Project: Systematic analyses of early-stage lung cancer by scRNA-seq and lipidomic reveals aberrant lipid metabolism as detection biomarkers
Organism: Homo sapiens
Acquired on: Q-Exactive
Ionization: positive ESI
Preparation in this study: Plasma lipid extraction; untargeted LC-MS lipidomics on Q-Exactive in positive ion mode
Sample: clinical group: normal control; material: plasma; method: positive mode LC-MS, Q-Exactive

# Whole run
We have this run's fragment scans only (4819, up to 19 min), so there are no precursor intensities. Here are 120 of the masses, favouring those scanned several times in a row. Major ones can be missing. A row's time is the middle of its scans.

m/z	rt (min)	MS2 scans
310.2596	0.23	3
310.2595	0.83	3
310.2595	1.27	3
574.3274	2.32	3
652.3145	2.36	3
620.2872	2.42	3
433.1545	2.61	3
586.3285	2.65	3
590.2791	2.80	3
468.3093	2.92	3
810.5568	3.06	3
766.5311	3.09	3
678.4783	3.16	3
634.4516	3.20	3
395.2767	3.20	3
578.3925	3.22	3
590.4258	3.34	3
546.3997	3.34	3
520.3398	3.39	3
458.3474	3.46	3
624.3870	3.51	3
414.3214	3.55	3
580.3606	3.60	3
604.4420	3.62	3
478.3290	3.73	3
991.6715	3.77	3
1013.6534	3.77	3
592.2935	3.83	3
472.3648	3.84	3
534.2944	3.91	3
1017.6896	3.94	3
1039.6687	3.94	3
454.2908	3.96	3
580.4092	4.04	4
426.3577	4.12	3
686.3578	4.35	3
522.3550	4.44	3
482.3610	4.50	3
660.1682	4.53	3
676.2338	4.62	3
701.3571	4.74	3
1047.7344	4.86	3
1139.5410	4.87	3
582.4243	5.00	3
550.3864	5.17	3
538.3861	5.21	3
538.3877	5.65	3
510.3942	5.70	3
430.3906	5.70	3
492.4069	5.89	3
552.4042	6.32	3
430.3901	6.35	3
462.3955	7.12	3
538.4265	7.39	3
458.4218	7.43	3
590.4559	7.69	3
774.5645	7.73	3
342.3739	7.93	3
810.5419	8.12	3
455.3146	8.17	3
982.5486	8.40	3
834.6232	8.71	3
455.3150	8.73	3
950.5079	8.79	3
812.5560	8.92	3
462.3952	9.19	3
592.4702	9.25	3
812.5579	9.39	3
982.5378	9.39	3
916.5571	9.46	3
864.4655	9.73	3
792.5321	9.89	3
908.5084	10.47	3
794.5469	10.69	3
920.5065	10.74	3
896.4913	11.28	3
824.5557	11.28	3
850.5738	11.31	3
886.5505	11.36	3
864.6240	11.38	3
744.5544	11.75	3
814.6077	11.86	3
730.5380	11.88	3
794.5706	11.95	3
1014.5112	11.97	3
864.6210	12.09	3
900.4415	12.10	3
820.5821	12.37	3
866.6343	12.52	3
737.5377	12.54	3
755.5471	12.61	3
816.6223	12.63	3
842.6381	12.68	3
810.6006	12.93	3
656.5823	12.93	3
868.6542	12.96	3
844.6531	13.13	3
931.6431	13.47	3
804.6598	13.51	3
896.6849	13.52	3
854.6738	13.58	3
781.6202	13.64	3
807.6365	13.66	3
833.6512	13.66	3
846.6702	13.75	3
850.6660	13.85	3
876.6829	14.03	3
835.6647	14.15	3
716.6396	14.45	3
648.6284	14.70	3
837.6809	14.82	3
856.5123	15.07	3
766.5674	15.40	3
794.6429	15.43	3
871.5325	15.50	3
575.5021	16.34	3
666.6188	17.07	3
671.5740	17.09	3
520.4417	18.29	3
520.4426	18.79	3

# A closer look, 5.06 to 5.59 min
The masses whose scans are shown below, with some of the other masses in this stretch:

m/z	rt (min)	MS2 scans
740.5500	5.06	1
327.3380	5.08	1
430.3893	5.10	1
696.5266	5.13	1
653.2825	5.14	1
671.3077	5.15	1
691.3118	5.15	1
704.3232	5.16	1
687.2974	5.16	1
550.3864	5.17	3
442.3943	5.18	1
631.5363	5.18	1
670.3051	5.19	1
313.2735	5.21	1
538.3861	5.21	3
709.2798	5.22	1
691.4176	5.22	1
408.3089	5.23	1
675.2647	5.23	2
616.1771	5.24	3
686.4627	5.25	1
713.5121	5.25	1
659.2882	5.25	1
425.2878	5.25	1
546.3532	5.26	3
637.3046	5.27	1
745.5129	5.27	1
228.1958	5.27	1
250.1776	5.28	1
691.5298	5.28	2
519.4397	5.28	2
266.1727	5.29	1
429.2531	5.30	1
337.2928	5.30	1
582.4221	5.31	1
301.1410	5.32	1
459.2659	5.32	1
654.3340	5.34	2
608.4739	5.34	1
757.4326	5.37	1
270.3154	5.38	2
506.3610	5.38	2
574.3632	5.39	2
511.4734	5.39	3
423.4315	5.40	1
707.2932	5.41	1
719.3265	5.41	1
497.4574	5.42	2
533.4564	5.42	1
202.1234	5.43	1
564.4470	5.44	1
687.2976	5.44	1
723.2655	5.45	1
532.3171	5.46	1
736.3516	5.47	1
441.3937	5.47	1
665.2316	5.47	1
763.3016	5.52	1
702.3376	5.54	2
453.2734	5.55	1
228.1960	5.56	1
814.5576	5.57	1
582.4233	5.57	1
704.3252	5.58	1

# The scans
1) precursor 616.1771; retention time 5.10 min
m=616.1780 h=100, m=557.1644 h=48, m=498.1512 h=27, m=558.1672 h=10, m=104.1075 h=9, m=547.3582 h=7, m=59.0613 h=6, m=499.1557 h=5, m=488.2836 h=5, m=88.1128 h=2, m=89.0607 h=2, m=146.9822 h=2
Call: Low-mass fragments fit 104.1075 C5H14NO+, 88.1128 C5H14N+, 59.0613 C2H7N2+. Possible markers: 104.1075 (choline).

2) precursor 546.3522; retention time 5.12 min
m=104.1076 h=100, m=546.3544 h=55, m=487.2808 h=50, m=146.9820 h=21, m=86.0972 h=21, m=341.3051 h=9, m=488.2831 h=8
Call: Ion C26H54NNaO7P+, likely [M+Na]+ of C26H54NO7P; structure open. Class: Glycerophospholipids.
Fragment ions:
- 86.0972 = C5H12N+
- 104.1076 = C5H14NO+
- 146.9820 = C2H5NaO4P+
- 341.3051 = C21H41O3+
- 487.2808 = C23H45NaO7P+
- 546.3544 = C26H54NNaO7P+ (precursor)

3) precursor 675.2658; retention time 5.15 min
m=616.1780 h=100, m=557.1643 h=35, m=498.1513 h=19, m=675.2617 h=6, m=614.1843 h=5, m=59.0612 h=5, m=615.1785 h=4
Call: Tentative formulas, best first: C37H38F3N4O3S+ 0.11.

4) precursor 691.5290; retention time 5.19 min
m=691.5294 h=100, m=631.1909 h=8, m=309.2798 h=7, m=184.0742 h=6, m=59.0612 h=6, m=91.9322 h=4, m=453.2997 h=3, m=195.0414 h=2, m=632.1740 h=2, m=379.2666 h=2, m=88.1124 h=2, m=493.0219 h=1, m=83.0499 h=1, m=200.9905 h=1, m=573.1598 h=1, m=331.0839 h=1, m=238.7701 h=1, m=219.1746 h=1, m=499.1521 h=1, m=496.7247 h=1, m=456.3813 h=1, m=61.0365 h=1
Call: Low-mass fragments fit 88.1124 C5H14N+, 59.0612 C2H7N2+.

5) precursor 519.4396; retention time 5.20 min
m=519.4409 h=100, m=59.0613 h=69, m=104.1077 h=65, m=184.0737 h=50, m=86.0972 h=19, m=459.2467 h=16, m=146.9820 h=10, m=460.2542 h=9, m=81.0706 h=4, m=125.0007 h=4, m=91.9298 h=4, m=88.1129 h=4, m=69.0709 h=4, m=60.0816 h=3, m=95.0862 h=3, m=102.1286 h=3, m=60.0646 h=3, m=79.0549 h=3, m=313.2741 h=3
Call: Low-mass fragments fit 104.1077 C5H14NO+, 88.1129 C5H14N+, 86.0972 C5H12N+, 81.0706 C6H9+, 69.0709 C5H9+, 59.0613 C2H7N2+. Possible markers: 104.1077 (choline).

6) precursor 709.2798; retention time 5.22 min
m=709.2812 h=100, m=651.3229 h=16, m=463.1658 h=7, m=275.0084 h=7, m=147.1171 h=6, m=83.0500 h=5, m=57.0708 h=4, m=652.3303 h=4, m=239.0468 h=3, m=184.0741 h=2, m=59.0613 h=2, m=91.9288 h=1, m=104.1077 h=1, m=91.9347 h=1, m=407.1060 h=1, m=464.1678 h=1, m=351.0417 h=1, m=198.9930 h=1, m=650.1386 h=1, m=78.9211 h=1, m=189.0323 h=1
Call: Low-mass fragments fit 104.1077 C5H14NO+, 59.0613 C2H7N2+, 57.0708 C4H9+.

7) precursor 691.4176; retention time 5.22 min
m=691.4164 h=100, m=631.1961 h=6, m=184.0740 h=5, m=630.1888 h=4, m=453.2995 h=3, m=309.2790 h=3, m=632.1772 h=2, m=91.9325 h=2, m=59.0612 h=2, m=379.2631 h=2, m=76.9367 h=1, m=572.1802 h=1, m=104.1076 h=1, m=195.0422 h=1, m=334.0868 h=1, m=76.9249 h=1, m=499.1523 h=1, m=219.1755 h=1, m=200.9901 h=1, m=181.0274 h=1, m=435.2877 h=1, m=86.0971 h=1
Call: Low-mass fragments fit 104.1076 C5H14NO+, 86.0971 C5H12N+, 59.0612 C2H7N2+. Possible markers: 104.1076 (choline).

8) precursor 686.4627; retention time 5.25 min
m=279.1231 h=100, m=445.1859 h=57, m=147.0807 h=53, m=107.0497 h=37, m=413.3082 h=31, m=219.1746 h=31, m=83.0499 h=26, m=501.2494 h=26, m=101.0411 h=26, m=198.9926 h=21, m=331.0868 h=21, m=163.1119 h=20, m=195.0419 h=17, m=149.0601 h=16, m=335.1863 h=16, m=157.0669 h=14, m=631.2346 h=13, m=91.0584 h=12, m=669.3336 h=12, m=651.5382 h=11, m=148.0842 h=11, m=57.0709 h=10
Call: Ion C40H64NO8+, likely [M+NH4]+ of C40H60O8; structure open. Class: Benzene and substituted derivatives.
Fragment ions:
- 57.0709 = C4H9+
- 83.0499 = C5H7O+
- 107.0497 = C7H7O+
- 147.0807 = C10H11O+
- 149.0601 = C9H9O2+
- 157.0669 = C11H9O+
- 163.1119 = C11H15O+
- 219.1746 = C15H23O+
- 279.1231 = C15H19O5+
- 335.1863 = C19H27O5+
- 413.3082 = C27H41O3+
- 445.1859 = C24H29O8+
- 501.2494 = C28H37O8+
Structure candidates for C40H60O8 [M+NH4]+, most likely first:
- CC(C)(C)c1cc(CCC(=O)OCC2(COC(=O)CCc3cc(C(C)(C)C)c(O)c(C(C)(C)C)c3)COCOC2)cc(C(C)(C)C)c1O (in silico), p=15%
- CC(COC=O)(COC(=O)CCc1cc(C(C)(C)C)c(O)c(C(C)(C)C)c1)COC(=O)CCc1cc(C(C)(C)C)c(O)c(C(C)(C)C)c1, p=4%
- something else, p=81%

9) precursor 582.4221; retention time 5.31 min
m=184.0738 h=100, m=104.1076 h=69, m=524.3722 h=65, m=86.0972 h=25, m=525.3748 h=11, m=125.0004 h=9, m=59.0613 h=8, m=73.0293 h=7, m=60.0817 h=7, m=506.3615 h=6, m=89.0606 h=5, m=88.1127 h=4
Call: Low-mass fragments fit 104.1076 C5H14NO+, 86.0972 C5H12N+, 73.0293 C3H5O2+, 60.0817 C3H10N+, 59.0613 C2H7N2+. Possible markers: 104.1076 (choline).

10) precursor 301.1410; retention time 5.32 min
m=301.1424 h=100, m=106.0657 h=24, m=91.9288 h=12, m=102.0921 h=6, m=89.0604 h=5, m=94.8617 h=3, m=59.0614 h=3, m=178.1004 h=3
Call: Tentative composition C16H22NaO4+. Possibly formed in the source.

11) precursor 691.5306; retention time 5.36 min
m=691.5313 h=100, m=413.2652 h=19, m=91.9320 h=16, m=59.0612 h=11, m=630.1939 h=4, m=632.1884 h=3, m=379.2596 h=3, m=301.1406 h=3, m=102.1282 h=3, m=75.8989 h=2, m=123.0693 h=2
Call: Low-mass fragments fit 102.1282 C6H16N+, 59.0612 C2H7N2+.

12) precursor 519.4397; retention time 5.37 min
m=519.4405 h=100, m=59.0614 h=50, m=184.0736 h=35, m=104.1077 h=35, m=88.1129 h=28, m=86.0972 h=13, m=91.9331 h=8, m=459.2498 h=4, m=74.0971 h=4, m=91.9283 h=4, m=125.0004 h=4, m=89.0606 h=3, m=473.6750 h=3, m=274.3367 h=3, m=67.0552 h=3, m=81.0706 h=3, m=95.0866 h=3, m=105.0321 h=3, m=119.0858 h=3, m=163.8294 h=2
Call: Low-mass fragments fit 119.0858 C9H11+, 104.1077 C5H14NO+, 95.0866 C7H11+, 89.0606 C4H9O2+, 88.1129 C5H14N+, 86.0972 C5H12N+, 81.0706 C6H9+, 74.0971 C4H12N+, 67.0552 C5H7+, 59.0614 C2H7N2+. Possible markers: 104.1077 (choline).

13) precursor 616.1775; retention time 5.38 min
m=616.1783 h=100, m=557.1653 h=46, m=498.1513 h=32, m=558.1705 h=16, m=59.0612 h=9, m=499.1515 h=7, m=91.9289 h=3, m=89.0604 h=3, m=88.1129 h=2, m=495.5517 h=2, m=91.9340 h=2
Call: Low-mass fragments fit 89.0604 C4H9O2+, 88.1129 C5H14N+, 59.0612 C2H7N2+.

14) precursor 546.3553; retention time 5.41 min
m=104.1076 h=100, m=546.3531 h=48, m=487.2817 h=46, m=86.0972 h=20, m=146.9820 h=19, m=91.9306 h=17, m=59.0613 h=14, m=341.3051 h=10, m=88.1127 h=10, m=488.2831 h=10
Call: Ion C26H54NNaO7P+, likely [M+Na]+ of C26H54NO7P; structure open. Class: Glycerophospholipids.
Fragment ions:
- 86.0972 = C5H12N+
- 88.1127 = C5H14N+
- 104.1076 = C5H14NO+
- 146.9820 = C2H5NaO4P+
- 341.3051 = C21H41O3+
- 487.2817 = C23H45NaO7P+
- 546.3531 = C26H54NNaO7P+ (precursor)

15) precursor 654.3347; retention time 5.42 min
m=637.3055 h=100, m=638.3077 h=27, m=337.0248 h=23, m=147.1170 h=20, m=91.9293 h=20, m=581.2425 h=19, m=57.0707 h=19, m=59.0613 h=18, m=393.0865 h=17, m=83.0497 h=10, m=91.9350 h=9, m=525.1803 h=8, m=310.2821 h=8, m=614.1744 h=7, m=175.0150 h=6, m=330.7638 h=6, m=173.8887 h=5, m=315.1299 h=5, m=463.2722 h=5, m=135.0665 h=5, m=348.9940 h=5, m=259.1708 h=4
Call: [M+NH4]+ of C33H50O8P2; best candidate, uncertain: CC(C)(C)c1ccc(OP2(=O)OCC3(CO2)COP(=O)(Oc2ccc(C(C)(C)C)cc2C(C)(C)C)OC3)c(C(C)(C)C)c1.
Fragment ions:
- 57.0707 = C4H9+
- 83.0497 = C5H7O+
- 135.0665 = C5H11O4+
- 147.1170 = C11H15+
- 259.1708 = C17H23O2+
- 337.0248 = C11H15O8P2+
- 393.0865 = C15H23O8P2+
- 525.1803 = C25H35O8P2+
- 581.2425 = C29H43O8P2+
- 637.3055 = C33H51O8P2+
Structure candidates for C33H50O8P2 [M+NH4]+, most likely first:
- CC(C)(C)c1ccc(OP2(=O)OCC3(CO2)COP(=O)(Oc2ccc(C(C)(C)C)cc2C(C)(C)C)OC3)c(C(C)(C)C)c1, p=59%
- something else, p=41%

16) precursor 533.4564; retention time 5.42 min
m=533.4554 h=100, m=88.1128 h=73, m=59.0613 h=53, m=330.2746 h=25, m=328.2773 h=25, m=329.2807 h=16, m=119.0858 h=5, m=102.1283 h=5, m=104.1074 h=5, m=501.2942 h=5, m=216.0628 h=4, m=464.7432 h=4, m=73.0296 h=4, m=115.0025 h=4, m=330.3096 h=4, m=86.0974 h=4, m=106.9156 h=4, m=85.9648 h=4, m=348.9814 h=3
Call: Tentative composition C32H62NaO4+. Another ion of the same compound would help confirm this.

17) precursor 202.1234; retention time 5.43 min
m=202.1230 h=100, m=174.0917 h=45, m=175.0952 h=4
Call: [M+H]+ of C13H15NO; best candidate, uncertain: 6-ethoxy-2,4-dimethylquinoline, CCOc1ccc2nc(C)cc(C)c2c1. Class: Quinolines and derivatives.
Fragment ions:
- 174.0917 = C11H12NO+
- 202.1230 = C13H16NO+ (precursor)
Structure candidates for C13H15NO [M+H]+, most likely first:
- 6-ethoxy-2,4-dimethylquinoline, CCOc1ccc2nc(C)cc(C)c2c1, p=67%
- something else, p=33%

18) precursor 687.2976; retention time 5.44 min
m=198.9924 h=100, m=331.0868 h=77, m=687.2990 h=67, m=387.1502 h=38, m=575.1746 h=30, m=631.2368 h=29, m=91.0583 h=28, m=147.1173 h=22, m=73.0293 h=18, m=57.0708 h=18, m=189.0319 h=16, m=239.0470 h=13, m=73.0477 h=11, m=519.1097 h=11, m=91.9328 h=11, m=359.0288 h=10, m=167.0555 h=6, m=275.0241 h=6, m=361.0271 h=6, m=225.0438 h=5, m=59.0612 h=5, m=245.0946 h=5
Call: Mass differences fit C4H8 to 631.2368. Low-mass fragments fit 147.1173 C11H15+, 73.0293 C3H5O2+, 59.0612 C2H7N2+, 57.0708 C4H9+.

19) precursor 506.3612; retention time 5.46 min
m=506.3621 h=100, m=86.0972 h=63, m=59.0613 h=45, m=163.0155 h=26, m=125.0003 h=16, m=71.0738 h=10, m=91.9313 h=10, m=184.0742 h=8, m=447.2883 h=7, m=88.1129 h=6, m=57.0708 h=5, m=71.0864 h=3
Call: Tentative composition C26H53NO6P+. Class: Glycerophospholipids. This scan alone may not settle the call.
Fragment ions:
- 57.0708 = C4H9+
- 71.0864 = C5H11+
- 86.0972 = C5H12N+
- 88.1129 = C5H14N+
- 125.0003 = C2H6O4P+
- 163.0155 = C5H8O4P+
- 447.2883 = C23H44O6P+
- 506.3621 = C26H53NO6P+ (precursor)

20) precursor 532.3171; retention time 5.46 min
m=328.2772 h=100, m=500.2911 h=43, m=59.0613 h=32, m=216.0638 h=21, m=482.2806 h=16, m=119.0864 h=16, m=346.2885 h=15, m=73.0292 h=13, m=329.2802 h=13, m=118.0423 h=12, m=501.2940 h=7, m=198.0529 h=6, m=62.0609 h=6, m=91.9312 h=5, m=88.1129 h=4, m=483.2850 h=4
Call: Tentative formulas, best first: C32H42N3O4+ 0.13. Mass differences fit CH4O to 500.2911. Low-mass fragments fit 119.0864 C9H11+, 73.0292 C3H5O2+, 62.0609 C2H8NO+, 59.0613 C2H7N2+.

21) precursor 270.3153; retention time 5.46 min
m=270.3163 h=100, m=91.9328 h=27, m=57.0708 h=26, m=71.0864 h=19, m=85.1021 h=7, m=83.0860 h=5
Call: Composition C18H40N+; not identified further. Class: Organonitrogen compounds.
Fragment ions:
- 57.0708 = C4H9+
- 71.0864 = C5H11+
- 83.0860 = C6H11+
- 85.1021 = C6H13+
- 270.3163 = C18H40N+ (precursor)

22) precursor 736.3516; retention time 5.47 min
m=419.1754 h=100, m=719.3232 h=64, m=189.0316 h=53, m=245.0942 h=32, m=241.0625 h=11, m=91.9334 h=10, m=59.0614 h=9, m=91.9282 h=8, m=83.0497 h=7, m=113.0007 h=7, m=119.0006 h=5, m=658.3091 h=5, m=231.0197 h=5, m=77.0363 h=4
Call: Tentative formulas, best first: C36H51N5NaO10+ 0.09. Low-mass fragments fit 59.0614 C2H7N2+.

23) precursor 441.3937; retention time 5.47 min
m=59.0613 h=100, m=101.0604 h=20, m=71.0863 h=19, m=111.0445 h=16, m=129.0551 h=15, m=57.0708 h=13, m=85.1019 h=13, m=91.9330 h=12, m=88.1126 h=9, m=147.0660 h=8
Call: Ion C27H53O4+, likely [M+H]+ of C27H52O4; structure open. Some main peaks are unassigned, so the spectrum may be mixed.

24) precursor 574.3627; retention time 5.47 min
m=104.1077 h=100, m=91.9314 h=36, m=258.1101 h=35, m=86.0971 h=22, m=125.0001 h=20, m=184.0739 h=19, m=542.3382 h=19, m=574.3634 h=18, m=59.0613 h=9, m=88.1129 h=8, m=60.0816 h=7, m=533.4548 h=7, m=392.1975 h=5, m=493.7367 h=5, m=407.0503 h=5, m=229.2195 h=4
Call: Tentative composition C28H58KNO6P+.
Fragment ions:
- 60.0816 = C3H10N+
- 86.0971 = C5H12N+
- 88.1129 = C5H14N+
- 104.1077 = C5H14NO+
- 392.1975 = C16H36KNO5P+
- 542.3382 = C27H54KNO5P+
- 574.3634 = C28H58KNO6P+ (precursor)

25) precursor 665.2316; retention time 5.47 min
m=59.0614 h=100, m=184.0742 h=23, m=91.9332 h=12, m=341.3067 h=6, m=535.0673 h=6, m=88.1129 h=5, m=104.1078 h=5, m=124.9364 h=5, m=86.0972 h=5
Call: Low-mass fragments fit 88.1129 C5H14N+, 59.0614 C2H7N2+.

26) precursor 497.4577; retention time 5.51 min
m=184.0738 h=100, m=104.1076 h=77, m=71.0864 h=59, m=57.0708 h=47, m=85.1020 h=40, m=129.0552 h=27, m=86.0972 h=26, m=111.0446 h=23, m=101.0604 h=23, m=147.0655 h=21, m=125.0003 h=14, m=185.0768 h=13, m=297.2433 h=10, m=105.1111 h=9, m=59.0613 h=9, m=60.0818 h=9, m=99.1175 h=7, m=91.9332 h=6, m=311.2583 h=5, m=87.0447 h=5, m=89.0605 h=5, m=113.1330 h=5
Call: Low-mass fragments fit 104.1076 C5H14NO+, 99.1175 C7H15+, 86.0972 C5H12N+, 85.1020 C6H13+, 71.0864 C5H11+, 60.0818 C3H10N+, 59.0613 C2H7N2+, 57.0708 C4H9+. Possible markers: 104.1076 (choline).

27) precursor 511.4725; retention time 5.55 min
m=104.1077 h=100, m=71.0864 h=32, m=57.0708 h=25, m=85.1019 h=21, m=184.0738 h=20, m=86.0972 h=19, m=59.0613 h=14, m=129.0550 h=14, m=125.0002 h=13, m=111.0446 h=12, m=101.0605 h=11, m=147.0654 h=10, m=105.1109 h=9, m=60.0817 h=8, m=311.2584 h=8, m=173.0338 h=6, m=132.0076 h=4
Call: Low-mass fragments fit 104.1077 C5H14NO+, 86.0972 C5H12N+, 85.1019 C6H13+, 71.0864 C5H11+, 60.0817 C3H10N+, 59.0613 C2H7N2+, 57.0708 C4H9+. Possible markers: 104.1077 (choline).

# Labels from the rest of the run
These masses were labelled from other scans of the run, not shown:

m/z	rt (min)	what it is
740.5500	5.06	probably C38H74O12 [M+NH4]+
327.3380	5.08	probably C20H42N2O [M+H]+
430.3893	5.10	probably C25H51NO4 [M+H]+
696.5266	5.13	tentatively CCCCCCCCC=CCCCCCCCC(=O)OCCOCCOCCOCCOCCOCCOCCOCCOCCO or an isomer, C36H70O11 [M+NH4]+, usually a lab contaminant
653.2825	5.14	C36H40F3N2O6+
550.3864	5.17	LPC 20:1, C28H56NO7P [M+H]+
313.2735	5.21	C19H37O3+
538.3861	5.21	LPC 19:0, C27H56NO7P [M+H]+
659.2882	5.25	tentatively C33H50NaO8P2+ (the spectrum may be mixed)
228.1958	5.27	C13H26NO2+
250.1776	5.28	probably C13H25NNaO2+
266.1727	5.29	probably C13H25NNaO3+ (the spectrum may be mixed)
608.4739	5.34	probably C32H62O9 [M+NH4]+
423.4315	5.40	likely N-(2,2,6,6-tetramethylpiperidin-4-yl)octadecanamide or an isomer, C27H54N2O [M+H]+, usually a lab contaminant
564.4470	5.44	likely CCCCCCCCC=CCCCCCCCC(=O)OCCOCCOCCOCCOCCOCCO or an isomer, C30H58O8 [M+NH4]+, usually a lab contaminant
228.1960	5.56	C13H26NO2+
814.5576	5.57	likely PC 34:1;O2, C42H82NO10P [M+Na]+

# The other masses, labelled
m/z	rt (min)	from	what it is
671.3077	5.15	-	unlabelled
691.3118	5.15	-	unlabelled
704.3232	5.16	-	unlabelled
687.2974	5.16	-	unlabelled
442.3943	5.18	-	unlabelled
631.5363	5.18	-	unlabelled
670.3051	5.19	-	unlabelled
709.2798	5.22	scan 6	unlabelled
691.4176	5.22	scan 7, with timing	probably [M+Na]+ of the molecule that gives 686.4627 (C40H60O8)
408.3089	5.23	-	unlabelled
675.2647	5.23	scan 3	unlabelled
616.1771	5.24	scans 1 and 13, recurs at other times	unlabelled (perhaps background, or a peak's tail)
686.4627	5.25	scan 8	probably C40H60O8 [M+NH4]+
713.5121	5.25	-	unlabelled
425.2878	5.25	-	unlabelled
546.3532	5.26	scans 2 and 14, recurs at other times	probably C26H54NO7P [M+Na]+ (perhaps background, or a peak's tail)
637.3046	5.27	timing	probably [M+H]+ of the molecule that gives 654.3340 (C33H50O8P2), usually a lab contaminant
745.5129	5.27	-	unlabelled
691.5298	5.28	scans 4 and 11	unlabelled
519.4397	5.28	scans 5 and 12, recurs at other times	unlabelled (perhaps background, or a peak's tail)
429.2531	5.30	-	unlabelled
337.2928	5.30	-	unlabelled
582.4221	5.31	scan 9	unlabelled
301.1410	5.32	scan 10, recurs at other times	tentatively C16H22NaO4+ (perhaps background, or a peak's tail)
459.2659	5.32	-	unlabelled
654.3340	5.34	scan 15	tentatively CC(C)(C)c1ccc(OP2(=O)OCC3(CO2)COP(=O)(Oc2ccc(C(C)(C)C)cc2C(C)(C)C)OC3)c(C(C)(C)C)c1, C33H50O8P2 [M+NH4]+, usually a lab contaminant
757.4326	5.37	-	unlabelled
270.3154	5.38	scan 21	C18H40N+
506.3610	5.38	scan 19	tentatively C26H53NO6P+
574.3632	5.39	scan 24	tentatively C28H58KNO6P+
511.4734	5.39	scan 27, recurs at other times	unlabelled (perhaps background, or a peak's tail)
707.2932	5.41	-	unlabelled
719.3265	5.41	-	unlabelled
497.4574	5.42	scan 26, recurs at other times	unlabelled (perhaps background, or a peak's tail)
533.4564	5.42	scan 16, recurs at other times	tentatively C32H62NaO4+ (perhaps background, or a peak's tail)
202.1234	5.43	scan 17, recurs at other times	tentatively 6-ethoxy-2,4-dimethylquinoline, C13H15NO [M+H]+ (perhaps background, or a peak's tail)
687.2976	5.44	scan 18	unlabelled
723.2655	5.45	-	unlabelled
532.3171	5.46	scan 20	unlabelled
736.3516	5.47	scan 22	unlabelled
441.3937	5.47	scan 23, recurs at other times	probably C27H52O4 [M+H]+ (the spectrum may be mixed) (perhaps background, or a peak's tail)
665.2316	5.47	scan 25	unlabelled
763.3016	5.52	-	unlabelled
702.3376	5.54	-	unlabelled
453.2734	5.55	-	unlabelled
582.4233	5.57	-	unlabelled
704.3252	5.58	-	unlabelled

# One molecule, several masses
- At 5.25 min, 2 masses probably come from one molecule, C40H60O8: 686.4627 [M+NH4]+ and 691.4176 [M+Na]+.
- At 5.34 min, 2 masses probably come from one molecule, tentatively CC(C)(C)c1ccc(OP2(=O)OCC3(CO2)COP(=O)(Oc2ccc(C(C)(C)C)cc2C(C)(C)C)OC3)c(C(C)(C)C)c1 (C33H50O8P2), usually a lab contaminant: 654.3340 [M+NH4]+ and 637.3046 [M+H]+.